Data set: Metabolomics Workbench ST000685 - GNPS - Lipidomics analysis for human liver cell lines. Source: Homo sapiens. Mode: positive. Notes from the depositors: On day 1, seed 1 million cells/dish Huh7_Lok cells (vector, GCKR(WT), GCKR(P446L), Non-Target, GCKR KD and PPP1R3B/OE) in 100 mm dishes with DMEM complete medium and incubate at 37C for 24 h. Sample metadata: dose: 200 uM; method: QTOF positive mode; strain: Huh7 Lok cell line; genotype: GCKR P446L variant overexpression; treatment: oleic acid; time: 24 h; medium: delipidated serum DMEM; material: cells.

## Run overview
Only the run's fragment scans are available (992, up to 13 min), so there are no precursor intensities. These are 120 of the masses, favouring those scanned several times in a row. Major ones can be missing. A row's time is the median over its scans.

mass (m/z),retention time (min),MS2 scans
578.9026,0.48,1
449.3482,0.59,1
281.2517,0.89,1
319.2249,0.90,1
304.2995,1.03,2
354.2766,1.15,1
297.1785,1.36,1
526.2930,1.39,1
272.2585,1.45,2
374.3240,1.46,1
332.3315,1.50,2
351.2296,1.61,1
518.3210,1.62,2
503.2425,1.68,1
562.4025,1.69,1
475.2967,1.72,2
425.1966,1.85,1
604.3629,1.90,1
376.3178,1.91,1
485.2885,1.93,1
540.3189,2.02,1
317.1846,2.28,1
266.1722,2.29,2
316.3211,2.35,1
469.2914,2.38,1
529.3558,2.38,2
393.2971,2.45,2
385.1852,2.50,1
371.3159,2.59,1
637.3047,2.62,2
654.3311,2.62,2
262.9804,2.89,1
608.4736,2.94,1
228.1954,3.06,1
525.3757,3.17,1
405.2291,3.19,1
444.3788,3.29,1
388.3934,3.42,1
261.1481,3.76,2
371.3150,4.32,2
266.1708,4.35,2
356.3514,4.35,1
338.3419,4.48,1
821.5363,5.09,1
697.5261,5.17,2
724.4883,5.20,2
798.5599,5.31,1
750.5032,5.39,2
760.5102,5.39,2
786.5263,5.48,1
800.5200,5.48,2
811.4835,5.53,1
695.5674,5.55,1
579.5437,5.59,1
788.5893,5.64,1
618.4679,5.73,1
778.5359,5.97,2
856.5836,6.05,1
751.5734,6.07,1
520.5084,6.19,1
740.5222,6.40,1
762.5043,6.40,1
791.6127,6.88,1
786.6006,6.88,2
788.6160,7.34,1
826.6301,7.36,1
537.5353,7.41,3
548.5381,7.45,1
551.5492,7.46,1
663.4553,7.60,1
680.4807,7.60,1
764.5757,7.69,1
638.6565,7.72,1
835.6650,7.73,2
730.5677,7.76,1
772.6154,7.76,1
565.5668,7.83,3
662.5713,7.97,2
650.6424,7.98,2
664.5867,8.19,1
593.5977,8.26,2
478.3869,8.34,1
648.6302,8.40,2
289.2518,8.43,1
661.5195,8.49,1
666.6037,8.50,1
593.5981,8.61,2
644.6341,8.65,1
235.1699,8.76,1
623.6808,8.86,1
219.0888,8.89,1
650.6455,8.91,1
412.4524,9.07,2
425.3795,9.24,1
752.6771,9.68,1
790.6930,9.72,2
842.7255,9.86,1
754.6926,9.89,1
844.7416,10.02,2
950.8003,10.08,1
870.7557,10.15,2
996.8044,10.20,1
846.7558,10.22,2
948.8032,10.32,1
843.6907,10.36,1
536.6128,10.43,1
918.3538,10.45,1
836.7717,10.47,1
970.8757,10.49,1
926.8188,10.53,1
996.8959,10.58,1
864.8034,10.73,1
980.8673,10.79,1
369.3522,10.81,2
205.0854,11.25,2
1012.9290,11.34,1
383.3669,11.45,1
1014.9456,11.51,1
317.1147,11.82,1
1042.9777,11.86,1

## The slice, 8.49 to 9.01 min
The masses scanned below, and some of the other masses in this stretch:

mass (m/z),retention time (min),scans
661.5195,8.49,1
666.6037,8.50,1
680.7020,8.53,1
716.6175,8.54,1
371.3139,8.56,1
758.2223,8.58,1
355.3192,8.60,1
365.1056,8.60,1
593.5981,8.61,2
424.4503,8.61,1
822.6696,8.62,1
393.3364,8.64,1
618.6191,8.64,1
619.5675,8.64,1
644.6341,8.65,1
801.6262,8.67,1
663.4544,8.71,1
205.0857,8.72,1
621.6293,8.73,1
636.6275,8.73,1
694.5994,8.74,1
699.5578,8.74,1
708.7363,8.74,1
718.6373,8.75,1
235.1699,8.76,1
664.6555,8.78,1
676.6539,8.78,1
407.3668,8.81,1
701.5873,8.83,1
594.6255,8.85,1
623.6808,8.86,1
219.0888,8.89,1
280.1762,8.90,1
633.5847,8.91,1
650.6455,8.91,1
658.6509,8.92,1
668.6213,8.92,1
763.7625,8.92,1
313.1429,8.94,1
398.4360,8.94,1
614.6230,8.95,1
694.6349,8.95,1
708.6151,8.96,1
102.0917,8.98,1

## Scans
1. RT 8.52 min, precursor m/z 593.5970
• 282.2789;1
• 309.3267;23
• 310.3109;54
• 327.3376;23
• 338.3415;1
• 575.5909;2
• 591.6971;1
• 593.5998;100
[M+H]+ of C38H76N2O2; probably CCCCCCCCCCCCCCCCCC(=O)NCCNC(=O)CCCCCCCCCCCCCCCCC or a near isomer. Confidence 0.75. Likely class: Fatty Acyls.
Annotated peaks: 309.3267 C20H41N2+ | 310.3109 C20H40NO+ | 327.3376 C20H43N2O+ | 593.5998 C38H77N2O2+ (precursor)

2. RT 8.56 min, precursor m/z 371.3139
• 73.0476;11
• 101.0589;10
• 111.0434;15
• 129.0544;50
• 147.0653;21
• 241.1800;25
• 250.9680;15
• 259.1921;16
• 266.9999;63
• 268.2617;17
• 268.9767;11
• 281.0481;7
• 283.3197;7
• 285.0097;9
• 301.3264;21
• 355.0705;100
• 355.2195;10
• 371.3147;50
The ion is C22H43O4+.

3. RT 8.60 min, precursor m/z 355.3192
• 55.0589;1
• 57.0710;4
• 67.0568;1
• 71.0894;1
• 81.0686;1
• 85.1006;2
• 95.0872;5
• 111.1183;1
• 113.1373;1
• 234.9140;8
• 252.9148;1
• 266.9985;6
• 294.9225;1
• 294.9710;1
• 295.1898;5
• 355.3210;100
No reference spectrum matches. No formula scored well. Small ions: 85.1006 C6H13+, 57.0710 C4H9+.

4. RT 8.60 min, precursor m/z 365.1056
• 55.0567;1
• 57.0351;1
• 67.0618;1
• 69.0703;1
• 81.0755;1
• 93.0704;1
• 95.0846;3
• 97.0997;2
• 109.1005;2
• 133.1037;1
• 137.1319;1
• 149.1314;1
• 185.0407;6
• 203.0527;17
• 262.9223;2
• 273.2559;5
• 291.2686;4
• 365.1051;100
C12H22NaO11+; most likely C12H22O11 as [M+Na]+. No structure assigned. Confidence 0.71.
Annotated peaks: 69.0703 C5H9+ | 93.0704 C7H9+ | 95.0846 C7H11+ | 109.1005 C8H13+ | 185.0407 C6H10NaO5+ | 203.0527 C6H12NaO6+ | 365.1051 C12H22NaO11+ (precursor)

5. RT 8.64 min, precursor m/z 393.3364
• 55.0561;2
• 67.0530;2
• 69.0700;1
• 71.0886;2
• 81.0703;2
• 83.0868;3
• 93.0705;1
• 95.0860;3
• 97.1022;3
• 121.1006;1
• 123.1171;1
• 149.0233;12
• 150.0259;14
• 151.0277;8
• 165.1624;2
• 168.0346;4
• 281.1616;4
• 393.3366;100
Ion formula probably C25H45O3+.

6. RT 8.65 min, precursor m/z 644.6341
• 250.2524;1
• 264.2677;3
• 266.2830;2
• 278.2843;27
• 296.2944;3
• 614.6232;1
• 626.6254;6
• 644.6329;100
The ion is C43H82NO2+. Confidence 1.00. Likely class: Sphingolipids.
Annotated peaks: 264.2677 C18H34N+ | 266.2830 C18H36N+ | 278.2843 C19H36N+ | 296.2944 C19H38NO+ | 614.6232 C42H80NO+ | 626.6254 C43H80NO+ | 644.6329 C43H82NO2+ (precursor)

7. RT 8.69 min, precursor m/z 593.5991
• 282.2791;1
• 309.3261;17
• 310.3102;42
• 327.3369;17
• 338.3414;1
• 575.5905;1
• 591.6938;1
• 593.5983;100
[M+H]+ of C38H76N2O2; probably CCCCCCCCCCCCCCCCCC(=O)NCCNC(=O)CCCCCCCCCCCCCCCCC or a near isomer. Confidence 0.75. Likely class: Fatty Acyls.
Annotated peaks: 309.3261 C20H41N2+ | 310.3102 C20H40NO+ | 327.3369 C20H43N2O+ | 593.5983 C38H77N2O2+ (precursor)

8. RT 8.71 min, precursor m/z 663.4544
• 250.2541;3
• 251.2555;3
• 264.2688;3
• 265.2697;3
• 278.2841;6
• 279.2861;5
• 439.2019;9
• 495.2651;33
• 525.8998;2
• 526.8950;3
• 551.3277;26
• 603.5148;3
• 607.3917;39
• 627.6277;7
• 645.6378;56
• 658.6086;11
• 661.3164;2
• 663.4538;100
The ion is C42H64O4P+. Confidence 0.94. Likely class: Organic phosphoric acids and derivatives.
Annotated peaks: 439.2019 C26H32O4P+ | 495.2651 C30H40O4P+ | 551.3277 C34H48O4P+ | 607.3917 C38H56O4P+ | 663.4538 C42H64O4P+ (precursor)

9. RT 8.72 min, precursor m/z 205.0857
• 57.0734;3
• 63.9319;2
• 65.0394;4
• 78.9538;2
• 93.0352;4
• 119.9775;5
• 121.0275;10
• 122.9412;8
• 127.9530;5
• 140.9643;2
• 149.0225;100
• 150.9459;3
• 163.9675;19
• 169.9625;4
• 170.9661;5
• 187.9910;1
[M+H-H2O]+ of C12H14O4; probably Monobutyl phthalate, CCCCOC(=O)c1ccccc1C(=O)O or a near isomer. Confidence 0.83. Likely class: Benzene and substituted derivatives.
Annotated peaks: 121.0275 C7H5O2+ | 149.0225 C8H5O3+
Ranked candidates for C12H14O4 [M+H-H2O]+: Monobutyl phthalate, CCCCOC(=O)c1ccccc1C(=O)O 40% | not listed 60%

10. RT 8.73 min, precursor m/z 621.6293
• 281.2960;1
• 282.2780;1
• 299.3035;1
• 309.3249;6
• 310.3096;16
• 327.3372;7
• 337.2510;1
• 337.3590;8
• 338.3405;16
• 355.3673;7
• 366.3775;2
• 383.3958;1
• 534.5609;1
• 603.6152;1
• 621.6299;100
C40H81N2O2+; most likely C40H80N2O2 as [M+H]+. No structure assigned. Confidence 0.99.
Annotated peaks: 281.2960 C18H37N2+ | 282.2780 C18H36NO+ | 299.3035 C18H39N2O+ | 309.3249 C20H41N2+ | 310.3096 C20H40NO+ | 327.3372 C20H43N2O+ | 337.3590 C22H45N2+ | 338.3405 C22H44NO+ | 355.3673 C22H47N2O+ | 534.5609 C36H72NO+ | 603.6152 C40H79N2O+ | 621.6299 C40H81N2O2+ (precursor)
Ranked candidates for C40H80N2O2 [M+H]+: CCCCCCCCCCCCCCCCCCCC(=O)NCCNC(=O)CCCCCCCCCCCCCCCCC (in silico) 21% | not listed 79%

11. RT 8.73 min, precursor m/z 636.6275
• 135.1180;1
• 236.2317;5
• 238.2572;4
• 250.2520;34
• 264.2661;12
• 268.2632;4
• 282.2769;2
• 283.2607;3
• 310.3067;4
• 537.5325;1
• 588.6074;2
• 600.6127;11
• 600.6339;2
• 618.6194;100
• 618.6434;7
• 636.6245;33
A weak lead: Cer 41:1;O2, C41H81NO3, [M+H]+. Confidence 0.53.
Annotated peaks: 250.2520 C17H32N+ | 268.2632 C17H34NO+ | 618.6194 C41H80NO2+ | 636.6245 C41H82NO3+ (precursor)

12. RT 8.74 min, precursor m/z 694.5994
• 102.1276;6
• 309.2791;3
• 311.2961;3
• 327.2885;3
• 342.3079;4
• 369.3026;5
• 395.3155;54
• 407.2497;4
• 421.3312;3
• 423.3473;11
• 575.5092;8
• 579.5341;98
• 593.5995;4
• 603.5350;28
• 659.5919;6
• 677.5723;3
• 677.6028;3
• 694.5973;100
C42H80NO6+; most likely C42H76O6 as [M+NH4]+. No structure assigned. Confidence 0.96. Likely class: Glycerolipids.
Annotated peaks: 395.3155 C24H43O4+ | 423.3473 C26H47O4+ | 579.5341 C37H71O4+ | 603.5350 C39H71O4+ | 694.5973 C42H80NO6+ (precursor)

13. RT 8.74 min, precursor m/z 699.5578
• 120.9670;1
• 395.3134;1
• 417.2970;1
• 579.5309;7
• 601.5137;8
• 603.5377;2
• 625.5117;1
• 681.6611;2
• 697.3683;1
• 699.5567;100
Comes out with scan 12, and the two masses fit one molecule, C42H76O6, as [M+NH4]+ there and [M+Na]+ here. The ion is then C42H76NaO6+.
Annotated peaks: 603.5377 C39H71O4+ | 625.5117 C39H70NaO4+ | 699.5567 C42H76NaO6+ (precursor)

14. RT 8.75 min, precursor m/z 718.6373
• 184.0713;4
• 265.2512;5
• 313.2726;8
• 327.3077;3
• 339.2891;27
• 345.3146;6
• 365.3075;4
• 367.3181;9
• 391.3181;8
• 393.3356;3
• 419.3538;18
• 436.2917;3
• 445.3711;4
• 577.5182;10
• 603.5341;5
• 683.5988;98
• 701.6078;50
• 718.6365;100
Lipid: DG 42:4 (C45H80O5, [M+NH4]+).
Annotated peaks: 265.2512 C18H33O+ | 313.2726 C19H37O3+ | 339.2891 C21H39O3+ | 345.3146 C24H41O+ | 367.3181 C23H43O3+ | 391.3181 C25H43O3+ | 419.3538 C27H47O3+ | 577.5182 C37H69O4+ | 603.5341 C39H71O4+ | 683.5988 C45H79O4+ | 701.6078 C45H81O5+ | 718.6365 C45H84NO5+ (precursor)

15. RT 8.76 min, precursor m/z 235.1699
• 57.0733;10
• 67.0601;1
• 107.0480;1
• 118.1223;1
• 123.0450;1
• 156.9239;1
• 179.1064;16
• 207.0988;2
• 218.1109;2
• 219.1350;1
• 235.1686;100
Ion formula probably C15H23O2+. The call may need more than this one scan. Confidence 0.61.
Annotated peaks: 107.0480 C7H7O+ | 123.0450 C7H7O2+ | 179.1064 C11H15O2+ | 235.1686 C15H23O2+ (precursor)
Ranked candidates for C15H22O2 [M+H]+: 3,5-Ditert-butyl-4-hydroxybenzaldehyde, CC(C)(C)c1cc(C=O)cc(C(C)(C)C)c1O 48% | 3,5-Di-tert-butylsalicylaldehyde, CC(C)(C)c1cc(C=O)c(O)c(C(C)(C)C)c1 3% | not listed 49%

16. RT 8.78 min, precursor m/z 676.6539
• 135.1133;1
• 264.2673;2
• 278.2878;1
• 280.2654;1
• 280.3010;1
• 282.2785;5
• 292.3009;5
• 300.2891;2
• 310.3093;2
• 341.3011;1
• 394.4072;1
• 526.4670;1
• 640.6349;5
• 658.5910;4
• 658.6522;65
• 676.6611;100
A weak lead: Cer 44:2;O2, C44H85NO3, [M+H]+. Confidence 0.98.
Annotated peaks: 282.2785 C18H36NO+ | 292.3009 C20H38N+ | 640.6349 C44H82NO+ | 658.6522 C44H84NO2+ | 676.6611 C44H86NO3+ (precursor)

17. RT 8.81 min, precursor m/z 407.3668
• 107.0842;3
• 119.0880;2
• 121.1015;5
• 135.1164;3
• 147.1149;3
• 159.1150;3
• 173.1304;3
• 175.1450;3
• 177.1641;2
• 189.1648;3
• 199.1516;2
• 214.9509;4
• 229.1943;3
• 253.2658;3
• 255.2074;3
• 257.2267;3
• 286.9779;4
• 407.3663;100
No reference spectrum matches. No formula scored well. Small ions: 135.1164 C10H15+, 121.1015 C9H13+.

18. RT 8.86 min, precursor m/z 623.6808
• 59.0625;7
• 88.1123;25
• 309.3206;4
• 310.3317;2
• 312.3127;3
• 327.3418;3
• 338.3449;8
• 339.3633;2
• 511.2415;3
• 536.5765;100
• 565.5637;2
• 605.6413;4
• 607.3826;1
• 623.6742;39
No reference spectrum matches. Candidate ion formulas, none certain: C41H87N2O+ 0.35. Small ions: 88.1123 C5H14N+.

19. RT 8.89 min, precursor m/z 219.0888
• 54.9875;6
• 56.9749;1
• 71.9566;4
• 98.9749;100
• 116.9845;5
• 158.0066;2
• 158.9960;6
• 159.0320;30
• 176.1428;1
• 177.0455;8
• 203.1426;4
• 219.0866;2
Reads as metal adduct ion. Confidence 0.71.

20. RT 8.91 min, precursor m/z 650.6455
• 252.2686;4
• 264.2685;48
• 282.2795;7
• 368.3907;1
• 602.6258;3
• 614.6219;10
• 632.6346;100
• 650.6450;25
ceramide; Cer 18:1;O2/24:0; C42H83NO3; [M+H]+.
Annotated peaks: 252.2686 C17H34N+ | 264.2685 C18H34N+ | 282.2795 C18H36NO+ | 614.6219 C42H80NO+ | 632.6346 C42H82NO2+ | 650.6450 C42H84NO3+ (precursor)

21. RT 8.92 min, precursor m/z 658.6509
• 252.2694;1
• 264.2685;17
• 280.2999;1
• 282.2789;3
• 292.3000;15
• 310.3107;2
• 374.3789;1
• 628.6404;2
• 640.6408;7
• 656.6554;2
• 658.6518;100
Lipid: Cer 44:2;O2 (C44H85NO3, [M+H-H2O]+).
Annotated peaks: 252.2694 C17H34N+ | 264.2685 C18H34N+ | 280.2999 C19H38N+ | 282.2789 C18H36NO+ | 292.3000 C20H38N+ | 310.3107 C20H40NO+ | 374.3789 C26H48N+ | 628.6404 C43H82NO+ | 640.6408 C44H82NO+ | 658.6518 C44H84NO2+ (precursor)

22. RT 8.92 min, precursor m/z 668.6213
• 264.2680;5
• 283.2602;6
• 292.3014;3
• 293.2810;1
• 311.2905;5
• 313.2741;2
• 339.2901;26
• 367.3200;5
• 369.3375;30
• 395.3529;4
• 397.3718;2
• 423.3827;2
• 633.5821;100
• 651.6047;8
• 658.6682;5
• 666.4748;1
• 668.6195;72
Fragments are those of a diacylglycerol. Mass fits DG 18:1_20:0, C41H78O5, as [M+NH4]+.
Annotated peaks: 264.2680 C18H34N+ | 339.2901 C21H39O3+ | 367.3200 C23H43O3+ | 369.3375 C23H45O3+ | 395.3529 C25H47O3+ | 633.5821 C41H77O4+ | 668.6195 C41H82NO5+ (precursor)

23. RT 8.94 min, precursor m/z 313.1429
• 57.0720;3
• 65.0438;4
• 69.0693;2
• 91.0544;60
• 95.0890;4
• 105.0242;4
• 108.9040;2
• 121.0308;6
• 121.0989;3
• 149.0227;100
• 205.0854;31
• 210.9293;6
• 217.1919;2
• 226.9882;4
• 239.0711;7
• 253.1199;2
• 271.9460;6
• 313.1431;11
[M+H]+ of C19H20O4; probably Benzyl butyl phthalate, CCCCOC(=O)c1ccccc1C(=O)OCc1ccccc1 or a near isomer. Confidence 0.80. Likely class: Benzene and substituted derivatives.
Annotated peaks: 91.0544 C7H7+ | 149.0227 C8H5O3+ | 205.0854 C12H13O3+ | 239.0711 C15H11O3+ | 313.1431 C19H21O4+ (precursor)
Ranked candidates for C19H20O4 [M+H]+: Benzyl butyl phthalate, CCCCOC(=O)c1ccccc1C(=O)OCc1ccccc1 44% | not listed 56%

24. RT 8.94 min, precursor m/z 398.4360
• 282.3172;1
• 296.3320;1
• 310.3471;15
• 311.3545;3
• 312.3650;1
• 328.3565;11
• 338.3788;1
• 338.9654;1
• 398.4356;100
The ion is C26H56NO+. Confidence 0.99.
Annotated peaks: 296.3320 C20H42N+ | 310.3471 C21H44N+ | 328.3565 C21H46NO+ | 338.3788 C23H48N+ | 398.4356 C26H56NO+ (precursor)

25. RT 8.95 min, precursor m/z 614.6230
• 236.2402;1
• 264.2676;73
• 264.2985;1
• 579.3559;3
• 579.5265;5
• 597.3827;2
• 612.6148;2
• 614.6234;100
Elutes with scan 20, and the two masses fit one molecule, C42H83NO3, as [M+H]+ there and [M+H-2H2O]+ here. That would make the ion C42H80NO+.
Annotated peaks: 264.2676 C18H34N+ | 614.6234 C42H80NO+ (precursor)

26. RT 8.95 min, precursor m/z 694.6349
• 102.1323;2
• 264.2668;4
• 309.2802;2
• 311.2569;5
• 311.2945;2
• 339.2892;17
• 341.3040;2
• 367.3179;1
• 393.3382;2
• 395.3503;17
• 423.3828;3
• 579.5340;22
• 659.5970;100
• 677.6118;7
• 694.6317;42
C43H84NO5+; most likely C43H80O5 as [M+NH4]+. No structure assigned. Confidence 0.99. Likely class: Glycerolipids.
Annotated peaks: 264.2668 C18H34N+ | 311.2569 C19H35O3+ | 339.2892 C21H39O3+ | 395.3503 C25H47O3+ | 579.5340 C37H71O4+ | 659.5970 C43H79O4+ | 677.6118 C43H81O5+ | 694.6317 C43H84NO5+ (precursor)

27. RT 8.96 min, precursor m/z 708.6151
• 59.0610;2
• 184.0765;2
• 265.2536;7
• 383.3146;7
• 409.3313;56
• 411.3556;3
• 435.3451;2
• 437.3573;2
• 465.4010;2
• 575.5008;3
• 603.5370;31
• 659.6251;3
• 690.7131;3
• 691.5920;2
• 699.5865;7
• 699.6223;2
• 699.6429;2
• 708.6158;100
The ion is C43H82NO6+. Confidence 1.00.
Annotated peaks: 265.2536 C18H33O+ | 383.3146 C23H43O4+ | 409.3313 C25H45O4+ | 435.3451 C27H47O4+ | 575.5008 C37H67O4+ | 708.6158 C43H82NO6+ (precursor)

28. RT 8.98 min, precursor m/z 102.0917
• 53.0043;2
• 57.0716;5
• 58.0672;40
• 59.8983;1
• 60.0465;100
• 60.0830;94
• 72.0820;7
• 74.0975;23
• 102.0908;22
Ion formula probably C5H12NO+.

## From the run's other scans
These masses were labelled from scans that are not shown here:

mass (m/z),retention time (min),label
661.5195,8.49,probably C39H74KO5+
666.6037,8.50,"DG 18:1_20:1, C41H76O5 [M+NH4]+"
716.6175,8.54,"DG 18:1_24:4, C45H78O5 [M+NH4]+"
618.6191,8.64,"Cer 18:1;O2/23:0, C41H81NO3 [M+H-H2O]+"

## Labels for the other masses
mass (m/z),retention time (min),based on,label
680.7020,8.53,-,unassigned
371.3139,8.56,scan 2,probably C22H43O4+
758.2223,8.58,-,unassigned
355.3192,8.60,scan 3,unassigned
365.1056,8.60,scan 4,probably C12H22O11 [M+Na]+
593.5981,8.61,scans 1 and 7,"likely CCCCCCCCCCCCCCCCCC(=O)NCCNC(=O)CCCCCCCCCCCCCCCCC or an isomer, C38H76N2O2 [M+H]+, usually a lab contaminant"
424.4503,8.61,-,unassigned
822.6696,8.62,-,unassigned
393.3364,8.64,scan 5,tentatively C25H45O3+
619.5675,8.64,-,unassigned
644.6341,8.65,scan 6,C43H82NO2+
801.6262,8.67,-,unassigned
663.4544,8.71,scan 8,C42H64O4P+
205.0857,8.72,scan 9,"likely Monobutyl phthalate or an isomer, C12H14O4 [M+H-H2O]+, usually a lab contaminant"
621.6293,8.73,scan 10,probably C40H80N2O2 [M+H]+
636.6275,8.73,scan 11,"tentatively Cer 41:1;O2, C41H81NO3 [M+H]+"
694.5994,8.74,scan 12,probably C42H76O6 [M+NH4]+
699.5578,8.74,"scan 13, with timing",probably [M+Na]+ of the molecule that gives 694.5994 (C42H76O6)
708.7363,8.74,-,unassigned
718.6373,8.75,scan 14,"DG 42:4, C45H80O5 [M+NH4]+"
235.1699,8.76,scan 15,tentatively C15H23O2+
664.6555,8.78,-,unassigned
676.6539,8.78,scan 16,"tentatively Cer 44:2;O2, C44H85NO3 [M+H]+"
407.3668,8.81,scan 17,unassigned
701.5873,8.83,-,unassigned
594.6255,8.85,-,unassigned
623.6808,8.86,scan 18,unassigned
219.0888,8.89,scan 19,probably a metal adduct ion
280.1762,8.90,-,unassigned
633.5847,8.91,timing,probably [M+H-H2O]+ of the molecule that gives 668.6213 (DG 18:1_20:0)
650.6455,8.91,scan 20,"Cer 18:1;O2/24:0, C42H83NO3 [M+H]+"
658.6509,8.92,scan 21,"Cer 44:2;O2, C44H85NO3 [M+H-H2O]+"
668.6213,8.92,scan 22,"DG 18:1_20:0, C41H78O5 [M+NH4]+"
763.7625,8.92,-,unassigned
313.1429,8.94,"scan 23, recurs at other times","likely Benzyl butyl phthalate or an isomer, C19H20O4 [M+H]+, usually a lab contaminant (perhaps background, or a peak's tail)"
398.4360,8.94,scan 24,C26H56NO+
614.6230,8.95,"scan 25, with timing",probably [M+H-2H2O]+ of the molecule that gives 650.6455 (Cer 18:1;O2/24:0)
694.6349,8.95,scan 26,probably C43H80O5 [M+NH4]+
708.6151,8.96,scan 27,C43H82NO6+
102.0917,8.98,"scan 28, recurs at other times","tentatively C5H12NO+ (perhaps background, or a peak's tail)"

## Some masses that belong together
- At 8.74 min, 2 masses probably come from one molecule, C42H76O6: 694.5994 [M+NH4]+ and 699.5578 [M+Na]+.
- At 8.91 min, 2 masses probably come from one molecule, Cer 18:1;O2/24:0 (C42H83NO3): 650.6455 [M+H]+ and 614.6230 [M+H-2H2O]+.
- At 8.92 min, 2 masses probably come from one molecule, DG 18:1_20:0 (C41H78O5): 668.6213 [M+NH4]+ and 633.5847 [M+H-H2O]+.